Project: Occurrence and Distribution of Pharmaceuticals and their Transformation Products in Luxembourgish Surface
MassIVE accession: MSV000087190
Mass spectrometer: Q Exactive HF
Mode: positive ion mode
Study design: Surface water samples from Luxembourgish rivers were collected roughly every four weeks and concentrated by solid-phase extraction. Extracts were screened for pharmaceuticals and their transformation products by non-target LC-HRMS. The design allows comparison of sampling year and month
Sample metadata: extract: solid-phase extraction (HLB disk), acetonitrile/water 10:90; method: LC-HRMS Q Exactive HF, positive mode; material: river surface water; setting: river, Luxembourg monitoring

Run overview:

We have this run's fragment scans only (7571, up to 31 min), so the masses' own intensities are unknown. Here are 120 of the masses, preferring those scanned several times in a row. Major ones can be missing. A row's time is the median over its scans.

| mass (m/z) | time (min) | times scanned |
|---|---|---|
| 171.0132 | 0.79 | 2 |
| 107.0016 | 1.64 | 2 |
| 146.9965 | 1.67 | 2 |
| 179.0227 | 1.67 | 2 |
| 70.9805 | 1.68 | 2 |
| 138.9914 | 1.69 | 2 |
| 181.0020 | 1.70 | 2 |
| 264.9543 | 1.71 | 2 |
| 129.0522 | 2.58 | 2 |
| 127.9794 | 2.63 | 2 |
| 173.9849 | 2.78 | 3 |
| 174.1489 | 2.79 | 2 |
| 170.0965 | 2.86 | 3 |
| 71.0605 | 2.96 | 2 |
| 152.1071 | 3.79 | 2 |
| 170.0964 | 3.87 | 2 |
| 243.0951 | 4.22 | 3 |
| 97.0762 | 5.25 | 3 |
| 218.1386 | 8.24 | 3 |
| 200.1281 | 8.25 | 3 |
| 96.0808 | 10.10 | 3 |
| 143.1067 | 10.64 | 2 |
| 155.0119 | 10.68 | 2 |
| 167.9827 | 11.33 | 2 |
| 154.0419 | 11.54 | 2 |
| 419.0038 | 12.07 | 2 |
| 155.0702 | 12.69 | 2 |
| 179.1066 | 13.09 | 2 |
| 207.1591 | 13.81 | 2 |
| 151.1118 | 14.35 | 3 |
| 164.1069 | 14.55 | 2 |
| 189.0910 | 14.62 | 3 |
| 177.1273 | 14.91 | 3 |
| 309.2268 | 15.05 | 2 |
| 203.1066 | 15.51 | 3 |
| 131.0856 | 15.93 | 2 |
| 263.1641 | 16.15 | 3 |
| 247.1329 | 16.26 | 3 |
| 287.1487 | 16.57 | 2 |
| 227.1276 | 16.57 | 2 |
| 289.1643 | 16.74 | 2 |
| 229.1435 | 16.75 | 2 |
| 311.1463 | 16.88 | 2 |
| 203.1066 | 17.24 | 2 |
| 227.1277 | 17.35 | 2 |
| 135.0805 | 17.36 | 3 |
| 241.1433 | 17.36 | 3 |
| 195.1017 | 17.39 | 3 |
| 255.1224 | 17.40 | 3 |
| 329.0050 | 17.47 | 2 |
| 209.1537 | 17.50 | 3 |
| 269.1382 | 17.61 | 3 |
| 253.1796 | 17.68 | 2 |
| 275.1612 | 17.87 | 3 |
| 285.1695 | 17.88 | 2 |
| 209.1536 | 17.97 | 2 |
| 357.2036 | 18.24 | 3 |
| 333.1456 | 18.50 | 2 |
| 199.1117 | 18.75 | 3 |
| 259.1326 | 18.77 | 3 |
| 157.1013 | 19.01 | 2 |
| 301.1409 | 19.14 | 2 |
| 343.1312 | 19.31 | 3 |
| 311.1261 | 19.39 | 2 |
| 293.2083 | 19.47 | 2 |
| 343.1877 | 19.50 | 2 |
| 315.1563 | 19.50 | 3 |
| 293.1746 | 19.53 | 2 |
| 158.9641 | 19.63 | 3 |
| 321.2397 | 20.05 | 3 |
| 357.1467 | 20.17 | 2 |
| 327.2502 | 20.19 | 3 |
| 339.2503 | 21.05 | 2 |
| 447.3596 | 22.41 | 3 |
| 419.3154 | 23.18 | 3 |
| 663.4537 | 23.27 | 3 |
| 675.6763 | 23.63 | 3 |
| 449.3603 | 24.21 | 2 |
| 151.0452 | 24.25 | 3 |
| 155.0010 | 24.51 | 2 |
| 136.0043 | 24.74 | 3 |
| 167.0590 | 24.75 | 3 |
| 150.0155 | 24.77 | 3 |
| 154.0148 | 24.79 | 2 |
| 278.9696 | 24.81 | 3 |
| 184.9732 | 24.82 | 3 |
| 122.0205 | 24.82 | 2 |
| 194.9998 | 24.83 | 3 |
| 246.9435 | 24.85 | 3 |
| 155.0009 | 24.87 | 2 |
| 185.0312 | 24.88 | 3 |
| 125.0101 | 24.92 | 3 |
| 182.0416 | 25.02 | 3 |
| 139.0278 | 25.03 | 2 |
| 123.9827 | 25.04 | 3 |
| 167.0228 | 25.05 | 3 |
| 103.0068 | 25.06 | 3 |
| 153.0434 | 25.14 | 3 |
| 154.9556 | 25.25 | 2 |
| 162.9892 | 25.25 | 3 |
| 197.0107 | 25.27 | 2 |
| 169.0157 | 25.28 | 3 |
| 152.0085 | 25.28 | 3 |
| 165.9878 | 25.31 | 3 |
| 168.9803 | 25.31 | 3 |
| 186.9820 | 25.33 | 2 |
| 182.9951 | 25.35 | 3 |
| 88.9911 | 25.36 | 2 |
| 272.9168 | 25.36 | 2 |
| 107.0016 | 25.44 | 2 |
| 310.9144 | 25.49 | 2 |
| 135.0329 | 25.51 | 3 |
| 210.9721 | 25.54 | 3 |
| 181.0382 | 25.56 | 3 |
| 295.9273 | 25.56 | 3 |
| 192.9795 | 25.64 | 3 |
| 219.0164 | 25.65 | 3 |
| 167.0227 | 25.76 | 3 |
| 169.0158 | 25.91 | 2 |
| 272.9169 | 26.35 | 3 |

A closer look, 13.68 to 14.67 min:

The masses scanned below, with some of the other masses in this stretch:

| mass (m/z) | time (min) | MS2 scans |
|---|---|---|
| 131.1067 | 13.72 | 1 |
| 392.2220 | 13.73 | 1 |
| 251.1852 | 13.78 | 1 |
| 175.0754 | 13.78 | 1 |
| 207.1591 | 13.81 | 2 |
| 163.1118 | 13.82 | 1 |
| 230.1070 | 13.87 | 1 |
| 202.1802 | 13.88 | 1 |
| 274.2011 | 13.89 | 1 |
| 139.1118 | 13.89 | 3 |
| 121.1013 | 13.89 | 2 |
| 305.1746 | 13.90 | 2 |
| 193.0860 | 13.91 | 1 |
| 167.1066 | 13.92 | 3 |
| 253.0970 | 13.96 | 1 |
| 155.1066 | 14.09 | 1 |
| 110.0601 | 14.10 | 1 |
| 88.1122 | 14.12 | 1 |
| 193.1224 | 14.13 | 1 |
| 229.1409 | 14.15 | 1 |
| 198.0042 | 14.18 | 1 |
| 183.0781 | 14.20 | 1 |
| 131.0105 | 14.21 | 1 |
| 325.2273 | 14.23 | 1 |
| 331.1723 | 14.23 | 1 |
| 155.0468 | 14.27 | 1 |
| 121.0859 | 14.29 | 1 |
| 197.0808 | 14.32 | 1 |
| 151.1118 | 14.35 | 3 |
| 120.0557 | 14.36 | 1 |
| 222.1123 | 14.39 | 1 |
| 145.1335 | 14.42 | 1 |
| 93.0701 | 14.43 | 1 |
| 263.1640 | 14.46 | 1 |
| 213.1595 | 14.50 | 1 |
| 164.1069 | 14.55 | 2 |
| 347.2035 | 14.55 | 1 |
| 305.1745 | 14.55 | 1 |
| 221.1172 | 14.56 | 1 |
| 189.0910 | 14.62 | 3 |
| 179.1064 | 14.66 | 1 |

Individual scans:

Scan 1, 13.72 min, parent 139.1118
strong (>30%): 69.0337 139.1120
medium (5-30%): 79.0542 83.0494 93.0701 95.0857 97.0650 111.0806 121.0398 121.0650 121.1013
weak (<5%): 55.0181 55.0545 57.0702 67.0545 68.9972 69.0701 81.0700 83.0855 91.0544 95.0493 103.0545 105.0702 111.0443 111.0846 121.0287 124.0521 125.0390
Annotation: Composition C9H15O+; not identified further. Confidence 0.99.
Annotated peaks:
  m/z 55.0181 C3H3O+
  m/z 55.0545 C4H7+
  m/z 57.0702 C4H9+
  m/z 67.0545 C5H7+
  m/z 69.0337 C4H5O+
  m/z 69.0701 C5H9+
  m/z 79.0542 C6H7+
  m/z 81.0700 C6H9+
  m/z 83.0494 C5H7O+
  m/z 83.0855 C6H11+
  m/z 91.0544 C7H7+
  m/z 93.0701 C7H9+
  m/z 95.0493 C6H7O+
  m/z 95.0857 C7H11+
  m/z 97.0650 C6H9O+
  m/z 105.0702 C8H9+
  m/z 111.0806 C7H11O+
  m/z 121.1013 C9H13+
  m/z 139.1120 C9H15O+ precursor

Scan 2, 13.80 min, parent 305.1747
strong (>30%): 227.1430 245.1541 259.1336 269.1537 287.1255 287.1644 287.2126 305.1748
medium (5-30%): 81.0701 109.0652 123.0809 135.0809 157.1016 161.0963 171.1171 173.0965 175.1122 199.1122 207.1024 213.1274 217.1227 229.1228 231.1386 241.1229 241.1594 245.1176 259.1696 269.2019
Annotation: Composition C18H25O4+; not identified further. Confidence 1.00.
Annotated peaks:
  m/z 81.0701 C6H9+
  m/z 109.0652 C7H9O+
  m/z 123.0809 C8H11O+
  m/z 135.0809 C9H11O+
  m/z 157.1016 C12H13+
  m/z 161.0963 C11H13O+
  m/z 171.1171 C13H15+
  m/z 173.0965 C12H13O+
  m/z 175.1122 C12H15O+
  m/z 199.1122 C14H15O+
  m/z 207.1024 C12H15O3+
  m/z 213.1274 C15H17O+
  m/z 217.1227 C14H17O2+
  m/z 227.1430 C16H19O+
  m/z 229.1228 C15H17O2+
  m/z 231.1386 C15H19O2+
  m/z 241.1229 C16H17O2+
  m/z 241.1594 C17H21O+
  m/z 245.1176 C15H17O3+
  m/z 245.1541 C16H21O2+
  m/z 259.1336 C16H19O3+
  m/z 259.1696 C17H23O2+
  m/z 269.1537 C18H21O2+
  m/z 287.1644 C18H23O3+
  m/z 305.1748 C18H25O4+ precursor

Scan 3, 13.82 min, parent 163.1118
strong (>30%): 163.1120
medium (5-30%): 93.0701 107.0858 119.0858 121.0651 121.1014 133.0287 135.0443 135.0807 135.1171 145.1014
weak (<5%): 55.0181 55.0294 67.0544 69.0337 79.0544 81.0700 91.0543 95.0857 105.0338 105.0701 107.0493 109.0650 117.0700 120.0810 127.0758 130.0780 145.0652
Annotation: Composition C11H15O+; not identified further. Confidence 1.00.
Annotated peaks:
  m/z 55.0181 C3H3O+
  m/z 67.0544 C5H7+
  m/z 69.0337 C4H5O+
  m/z 79.0544 C6H7+
  m/z 81.0700 C6H9+
  m/z 91.0543 C7H7+
  m/z 93.0701 C7H9+
  m/z 95.0857 C7H11+
  m/z 105.0338 C7H5O+
  m/z 105.0701 C8H9+
  m/z 107.0493 C7H7O+
  m/z 107.0858 C8H11+
  m/z 109.0650 C7H9O+
  m/z 117.0700 C9H9+
  m/z 119.0858 C9H11+
  m/z 121.0651 C8H9O+
  m/z 121.1014 C9H13+
  m/z 135.0807 C9H11O+
  m/z 135.1171 C10H15+
  m/z 145.1014 C11H13+
  m/z 163.1120 C11H15O+ precursor

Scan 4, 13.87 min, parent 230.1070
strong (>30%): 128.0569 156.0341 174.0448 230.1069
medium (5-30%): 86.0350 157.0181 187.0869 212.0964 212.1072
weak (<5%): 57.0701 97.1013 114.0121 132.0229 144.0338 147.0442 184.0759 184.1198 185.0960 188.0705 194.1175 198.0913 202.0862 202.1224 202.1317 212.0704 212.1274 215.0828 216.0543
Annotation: Ion C8H16N5OS+, likely [M+H]+ of C8H15N5OS; structure open. Confidence 0.98.
Candidates for C8H15N5OS [M+H]+, with the chance of each:
  0.20 CS(=O)c1nc(N)nc(NC(C)(C)C)n1 (in silico)
  0.80 none of these
Annotated peaks:
  m/z 157.0181 C4H5N4OS+
  m/z 184.1198 C7H14N5O+
  m/z 212.0964 C8H14N5S+
  m/z 230.1069 C8H16N5OS+ precursor

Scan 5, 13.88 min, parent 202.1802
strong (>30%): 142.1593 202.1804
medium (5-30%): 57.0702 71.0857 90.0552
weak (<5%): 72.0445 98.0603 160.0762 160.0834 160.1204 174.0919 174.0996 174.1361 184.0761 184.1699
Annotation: Ion C11H24NO2+, likely [M+H]+ of C11H23NO2; structure open. Confidence 0.99. Class: Carboxylic acids and derivatives.
Annotated peaks:
  m/z 57.0702 C4H9+
  m/z 71.0857 C5H11+
  m/z 72.0445 C3H6NO+
  m/z 90.0552 C3H8NO2+
  m/z 142.1593 C9H20N+
  m/z 202.1804 C11H24NO2+ precursor

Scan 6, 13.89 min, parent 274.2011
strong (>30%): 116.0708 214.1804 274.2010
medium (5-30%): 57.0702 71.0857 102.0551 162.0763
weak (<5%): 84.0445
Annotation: Composition C14H28NO4+; not identified further. Confidence 1.00. Class: Carboxylic acids and derivatives.
Annotated peaks:
  m/z 57.0702 C4H9+
  m/z 71.0857 C5H11+
  m/z 102.0551 C4H8NO2+
  m/z 116.0708 C5H10NO2+
  m/z 162.0763 C6H12NO4+
  m/z 214.1804 C12H24NO2+
  m/z 274.2010 C14H28NO4+ precursor

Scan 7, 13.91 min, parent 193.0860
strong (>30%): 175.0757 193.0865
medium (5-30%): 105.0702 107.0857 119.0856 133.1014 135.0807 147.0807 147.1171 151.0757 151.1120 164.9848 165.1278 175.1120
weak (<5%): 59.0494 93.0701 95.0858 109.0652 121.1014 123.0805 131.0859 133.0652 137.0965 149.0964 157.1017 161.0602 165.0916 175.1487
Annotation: Composition C11H13O3+; not identified further. Confidence 1.00.
Annotated peaks:
  m/z 105.0702 C8H9+
  m/z 107.0857 C8H11+
  m/z 119.0856 C9H11+
  m/z 123.0805 C8H11O+
  m/z 135.0807 C9H11O+
  m/z 147.0807 C10H11O+
  m/z 151.0757 C9H11O2+
  m/z 165.0916 C10H13O2+
  m/z 175.0757 C11H11O2+
  m/z 193.0865 C11H13O3+ precursor

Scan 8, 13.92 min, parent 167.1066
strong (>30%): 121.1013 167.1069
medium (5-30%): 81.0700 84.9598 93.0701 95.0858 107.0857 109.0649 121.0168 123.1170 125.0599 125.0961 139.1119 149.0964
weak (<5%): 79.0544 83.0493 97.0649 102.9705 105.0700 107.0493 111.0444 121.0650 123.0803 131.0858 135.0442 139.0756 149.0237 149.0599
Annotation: Composition C10H15O2+; not identified further. Confidence 1.00.
Annotated peaks:
  m/z 79.0544 C6H7+
  m/z 81.0700 C6H9+
  m/z 93.0701 C7H9+
  m/z 95.0858 C7H11+
  m/z 97.0649 C6H9O+
  m/z 107.0857 C8H11+
  m/z 109.0649 C7H9O+
  m/z 111.0444 C6H7O2+
  m/z 121.0650 C8H9O+
  m/z 121.1013 C9H13+
  m/z 123.0803 C8H11O+
  m/z 123.1170 C9H15+
  m/z 125.0599 C7H9O2+
  m/z 125.0961 C8H13O+
  m/z 131.0858 C10H11+
  m/z 139.0756 C8H11O2+
  m/z 139.1119 C9H15O+
  m/z 149.0964 C10H13O+
  m/z 167.1069 C10H15O2+ precursor

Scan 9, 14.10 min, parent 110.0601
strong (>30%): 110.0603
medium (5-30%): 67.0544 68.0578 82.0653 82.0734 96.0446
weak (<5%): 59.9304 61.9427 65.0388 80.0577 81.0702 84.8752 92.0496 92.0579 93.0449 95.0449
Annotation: Ion C6H8NO+, likely [M+H]+ of C6H7NO; structure open. Confidence 0.85.
Candidates, with the chance of each:
  0.23 1-Methyl-2-pyridone, Cn1ccccc1=O as [M+H]+
  0.04 1-methylpyridin-1-ium-3-ol, C[n+]1cccc(O)c1 as [M]+
  0.73 none of these
Annotated peaks:
  m/z 65.0388 C5H5+
  m/z 67.0544 C5H7+
  m/z 82.0653 C5H8N+
  m/z 92.0496 C6H6N+
  m/z 96.0446 C5H6NO+
  m/z 110.0603 C6H8NO+ precursor

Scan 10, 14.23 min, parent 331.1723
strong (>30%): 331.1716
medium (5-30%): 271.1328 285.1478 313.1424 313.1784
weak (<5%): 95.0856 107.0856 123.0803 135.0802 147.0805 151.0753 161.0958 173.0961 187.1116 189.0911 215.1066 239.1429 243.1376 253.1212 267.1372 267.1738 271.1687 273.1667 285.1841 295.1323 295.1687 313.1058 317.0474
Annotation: Best ion formula, uncertain: C14H28NaO7+. This ion alone may not settle the call.

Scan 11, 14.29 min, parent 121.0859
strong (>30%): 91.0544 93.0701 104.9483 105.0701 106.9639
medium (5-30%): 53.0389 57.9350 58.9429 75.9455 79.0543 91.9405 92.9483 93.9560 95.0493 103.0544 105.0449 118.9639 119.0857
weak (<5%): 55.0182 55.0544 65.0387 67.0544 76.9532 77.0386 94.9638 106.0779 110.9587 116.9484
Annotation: Best ion formula, uncertain: C5H13O3+. Some main peaks are unassigned, so the spectrum may be mixed.

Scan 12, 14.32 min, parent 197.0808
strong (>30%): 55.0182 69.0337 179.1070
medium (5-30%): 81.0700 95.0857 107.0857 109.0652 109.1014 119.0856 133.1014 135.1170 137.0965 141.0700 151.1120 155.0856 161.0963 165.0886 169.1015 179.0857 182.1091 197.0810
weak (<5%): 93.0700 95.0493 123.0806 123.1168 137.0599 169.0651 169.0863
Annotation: Composition C10H13O4+; not identified further. Confidence 1.00.
Candidates for C10H12O4 [M+H]+, with the chance of each:
  0.23 Cantharidin, CC12C(=O)OC(=O)C1(C)C1CCC2O1
  0.05 2-[(E)-but-2-enoyl]oxyethenyl (E)-but-2-enoate, CC=CC(=O)OC=COC(=O)C=CC
  0.72 none of these
Annotated peaks:
  m/z 55.0182 C3H3O+
  m/z 69.0337 C4H5O+
  m/z 81.0700 C6H9+
  m/z 93.0700 C7H9+
  m/z 95.0493 C6H7O+
  m/z 95.0857 C7H11+
  m/z 107.0857 C8H11+
  m/z 109.0652 C7H9O+
  m/z 109.1014 C8H13+
  m/z 119.0856 C9H11+
  m/z 123.0806 C8H11O+
  m/z 137.0599 C8H9O2+
  m/z 197.0810 C10H13O4+ precursor

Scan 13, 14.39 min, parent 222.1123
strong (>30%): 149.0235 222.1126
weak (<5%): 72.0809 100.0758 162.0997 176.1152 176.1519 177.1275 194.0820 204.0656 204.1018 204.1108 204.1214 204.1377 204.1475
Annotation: Composition C12H16NO3+; not identified further. Confidence 1.00.
Annotated peaks:
  m/z 149.0235 C8H5O3+
  m/z 222.1126 C12H16NO3+ precursor

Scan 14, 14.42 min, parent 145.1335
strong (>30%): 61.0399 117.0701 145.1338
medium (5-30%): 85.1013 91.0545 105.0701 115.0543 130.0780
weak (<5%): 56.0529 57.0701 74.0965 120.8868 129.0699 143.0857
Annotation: Ion C7H17N2O+, likely [M+H]+ of C7H16N2O; structure open. Confidence 0.99.
Candidates for C7H16N2O [M+H]+, with the chance of each:
  0.10 N-hexyl-N-methylnitrous amide, CCCCCCN(C)N=O
  0.90 none of these
Annotated peaks:
  m/z 85.1013 C6H13+
  m/z 145.1338 C7H17N2O+ precursor

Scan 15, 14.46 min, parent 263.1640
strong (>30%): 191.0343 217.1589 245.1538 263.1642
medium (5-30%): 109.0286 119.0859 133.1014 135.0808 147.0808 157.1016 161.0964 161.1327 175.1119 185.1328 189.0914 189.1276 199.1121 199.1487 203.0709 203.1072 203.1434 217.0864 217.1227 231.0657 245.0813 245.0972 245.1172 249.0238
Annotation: Ion C16H23O3+, likely [M+H]+ of C16H22O3; structure open. Confidence 0.72.
Annotated peaks:
  m/z 109.0286 C6H5O2+
  m/z 119.0859 C9H11+
  m/z 133.1014 C10H13+
  m/z 135.0808 C9H11O+
  m/z 147.0808 C10H11O+
  m/z 157.1016 C12H13+
  m/z 161.0964 C11H13O+
  m/z 161.1327 C12H17+
  m/z 175.1119 C12H15O+
  m/z 185.1328 C14H17+
  m/z 189.0914 C12H13O2+
  m/z 189.1276 C13H17O+
  m/z 199.1121 C14H15O+
  m/z 199.1487 C15H19+
  m/z 203.1072 C13H15O2+
  m/z 203.1434 C14H19O+
  m/z 217.1227 C14H17O2+
  m/z 217.1589 C15H21O+
  m/z 245.1538 C16H21O2+
  m/z 263.1642 C16H23O3+ precursor

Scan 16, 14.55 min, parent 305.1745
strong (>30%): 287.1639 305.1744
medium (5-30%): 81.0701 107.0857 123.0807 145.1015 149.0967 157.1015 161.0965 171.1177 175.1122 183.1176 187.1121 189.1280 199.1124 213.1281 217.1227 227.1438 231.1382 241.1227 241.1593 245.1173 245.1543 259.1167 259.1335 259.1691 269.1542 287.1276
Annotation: Composition C18H25O4+; not identified further. Confidence 1.00.
Annotated peaks:
  m/z 81.0701 C6H9+
  m/z 107.0857 C8H11+
  m/z 123.0807 C8H11O+
  m/z 145.1015 C11H13+
  m/z 149.0967 C10H13O+
  m/z 157.1015 C12H13+
  m/z 161.0965 C11H13O+
  m/z 171.1177 C13H15+
  m/z 175.1122 C12H15O+
  m/z 183.1176 C14H15+
  m/z 187.1121 C13H15O+
  m/z 189.1280 C13H17O+
  m/z 199.1124 C14H15O+
  m/z 213.1281 C15H17O+
  m/z 217.1227 C14H17O2+
  m/z 227.1438 C16H19O+
  m/z 231.1382 C15H19O2+
  m/z 241.1227 C16H17O2+
  m/z 241.1593 C17H21O+
  m/z 245.1173 C15H17O3+
  m/z 245.1543 C16H21O2+
  m/z 259.1335 C16H19O3+
  m/z 259.1691 C17H23O2+
  m/z 269.1542 C18H21O2+
  m/z 287.1639 C18H23O3+
  m/z 305.1744 C18H25O4+ precursor

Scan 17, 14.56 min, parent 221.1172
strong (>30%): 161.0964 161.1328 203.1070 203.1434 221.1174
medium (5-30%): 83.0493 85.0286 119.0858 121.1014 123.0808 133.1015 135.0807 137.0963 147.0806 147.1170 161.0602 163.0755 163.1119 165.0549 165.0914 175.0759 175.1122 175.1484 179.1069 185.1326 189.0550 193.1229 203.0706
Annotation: Ion C13H17O3+, likely [M+H]+ of C13H16O3; structure open. Confidence 0.77.
Annotated peaks:
  m/z 83.0493 C5H7O+
  m/z 85.0286 C4H5O2+
  m/z 119.0858 C9H11+
  m/z 121.1014 C9H13+
  m/z 123.0808 C8H11O+
  m/z 133.1015 C10H13+
  m/z 135.0807 C9H11O+
  m/z 137.0963 C9H13O+
  m/z 147.0806 C10H11O+
  m/z 147.1170 C11H15+
  m/z 161.0602 C10H9O2+
  m/z 161.0964 C11H13O+
  m/z 163.0755 C10H11O2+
  m/z 163.1119 C11H15O+
  m/z 165.0549 C9H9O3+
  m/z 165.0914 C10H13O2+
  m/z 175.0759 C11H11O2+
  m/z 175.1122 C12H15O+
  m/z 179.1069 C11H15O2+
  m/z 193.1229 C12H17O2+
  m/z 203.1070 C13H15O2+
  m/z 221.1174 C13H17O3+ precursor

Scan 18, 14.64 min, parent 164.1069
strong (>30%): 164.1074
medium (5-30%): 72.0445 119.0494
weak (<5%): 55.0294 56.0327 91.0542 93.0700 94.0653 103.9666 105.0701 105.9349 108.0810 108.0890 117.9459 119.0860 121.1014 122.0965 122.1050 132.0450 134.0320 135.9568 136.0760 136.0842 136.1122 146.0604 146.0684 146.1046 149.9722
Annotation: Ion C10H14NO+, likely [M+H]+ of C10H13NO; structure open. Confidence 0.95.
Annotated peaks:
  m/z 72.0445 C3H6NO+
  m/z 93.0700 C7H9+
  m/z 94.0653 C6H8N+
  m/z 105.0701 C8H9+
  m/z 108.0810 C7H10N+
  m/z 119.0494 C8H7O+
  m/z 121.1014 C9H13+
  m/z 122.0965 C8H12N+
  m/z 136.0760 C8H10NO+
  m/z 164.1074 C10H14NO+ precursor

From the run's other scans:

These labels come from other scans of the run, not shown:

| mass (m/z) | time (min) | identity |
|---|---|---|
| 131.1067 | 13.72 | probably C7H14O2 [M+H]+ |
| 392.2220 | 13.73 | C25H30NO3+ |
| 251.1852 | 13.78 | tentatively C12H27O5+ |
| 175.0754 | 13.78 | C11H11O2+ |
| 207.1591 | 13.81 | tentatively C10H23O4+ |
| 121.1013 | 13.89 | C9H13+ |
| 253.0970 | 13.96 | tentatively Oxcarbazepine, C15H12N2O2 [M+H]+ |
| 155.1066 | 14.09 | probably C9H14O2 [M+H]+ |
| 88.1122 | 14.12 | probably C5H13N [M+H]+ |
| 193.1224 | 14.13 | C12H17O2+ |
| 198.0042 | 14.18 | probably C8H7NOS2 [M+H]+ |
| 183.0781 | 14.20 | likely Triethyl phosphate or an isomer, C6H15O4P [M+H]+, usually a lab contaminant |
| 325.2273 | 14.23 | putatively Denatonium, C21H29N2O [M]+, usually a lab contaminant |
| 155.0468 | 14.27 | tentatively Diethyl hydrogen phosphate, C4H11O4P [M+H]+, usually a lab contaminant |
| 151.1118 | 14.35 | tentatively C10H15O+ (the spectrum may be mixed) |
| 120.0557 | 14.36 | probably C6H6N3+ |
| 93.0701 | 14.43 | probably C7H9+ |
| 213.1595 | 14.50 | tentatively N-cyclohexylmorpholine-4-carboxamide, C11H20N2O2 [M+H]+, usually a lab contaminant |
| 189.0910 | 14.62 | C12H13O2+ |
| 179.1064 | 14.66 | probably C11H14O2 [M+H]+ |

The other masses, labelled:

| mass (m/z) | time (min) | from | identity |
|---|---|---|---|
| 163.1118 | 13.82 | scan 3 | C11H15O+ |
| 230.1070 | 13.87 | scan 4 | probably C8H15N5OS [M+H]+ |
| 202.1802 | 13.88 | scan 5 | probably C11H23NO2 [M+H]+ |
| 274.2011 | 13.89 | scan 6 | C14H28NO4+ |
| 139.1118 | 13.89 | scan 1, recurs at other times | C9H15O+ (perhaps background, or a peak's tail) |
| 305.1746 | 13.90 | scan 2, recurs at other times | C18H25O4+ (perhaps background, or a peak's tail) |
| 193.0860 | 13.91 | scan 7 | C11H13O3+ |
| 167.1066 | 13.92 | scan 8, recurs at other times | C10H15O2+ (perhaps background, or a peak's tail) |
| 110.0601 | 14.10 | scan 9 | probably C6H7NO [M+H]+ |
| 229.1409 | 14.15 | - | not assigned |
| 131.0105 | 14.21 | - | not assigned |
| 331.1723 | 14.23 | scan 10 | tentatively C14H28NaO7+ |
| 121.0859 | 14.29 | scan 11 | tentatively C5H13O3+ (the spectrum may be mixed) |
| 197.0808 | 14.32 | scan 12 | C10H13O4+ |
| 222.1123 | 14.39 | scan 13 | C12H16NO3+ |
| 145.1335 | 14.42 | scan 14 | probably C7H16N2O [M+H]+ |
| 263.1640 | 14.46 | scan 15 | probably C16H22O3 [M+H]+ |
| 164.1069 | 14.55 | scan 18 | probably C10H13NO [M+H]+ |
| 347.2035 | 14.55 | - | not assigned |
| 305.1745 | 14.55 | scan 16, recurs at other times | C18H25O4+ (perhaps background, or a peak's tail) |
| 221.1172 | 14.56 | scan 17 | probably C13H16O3 [M+H]+ |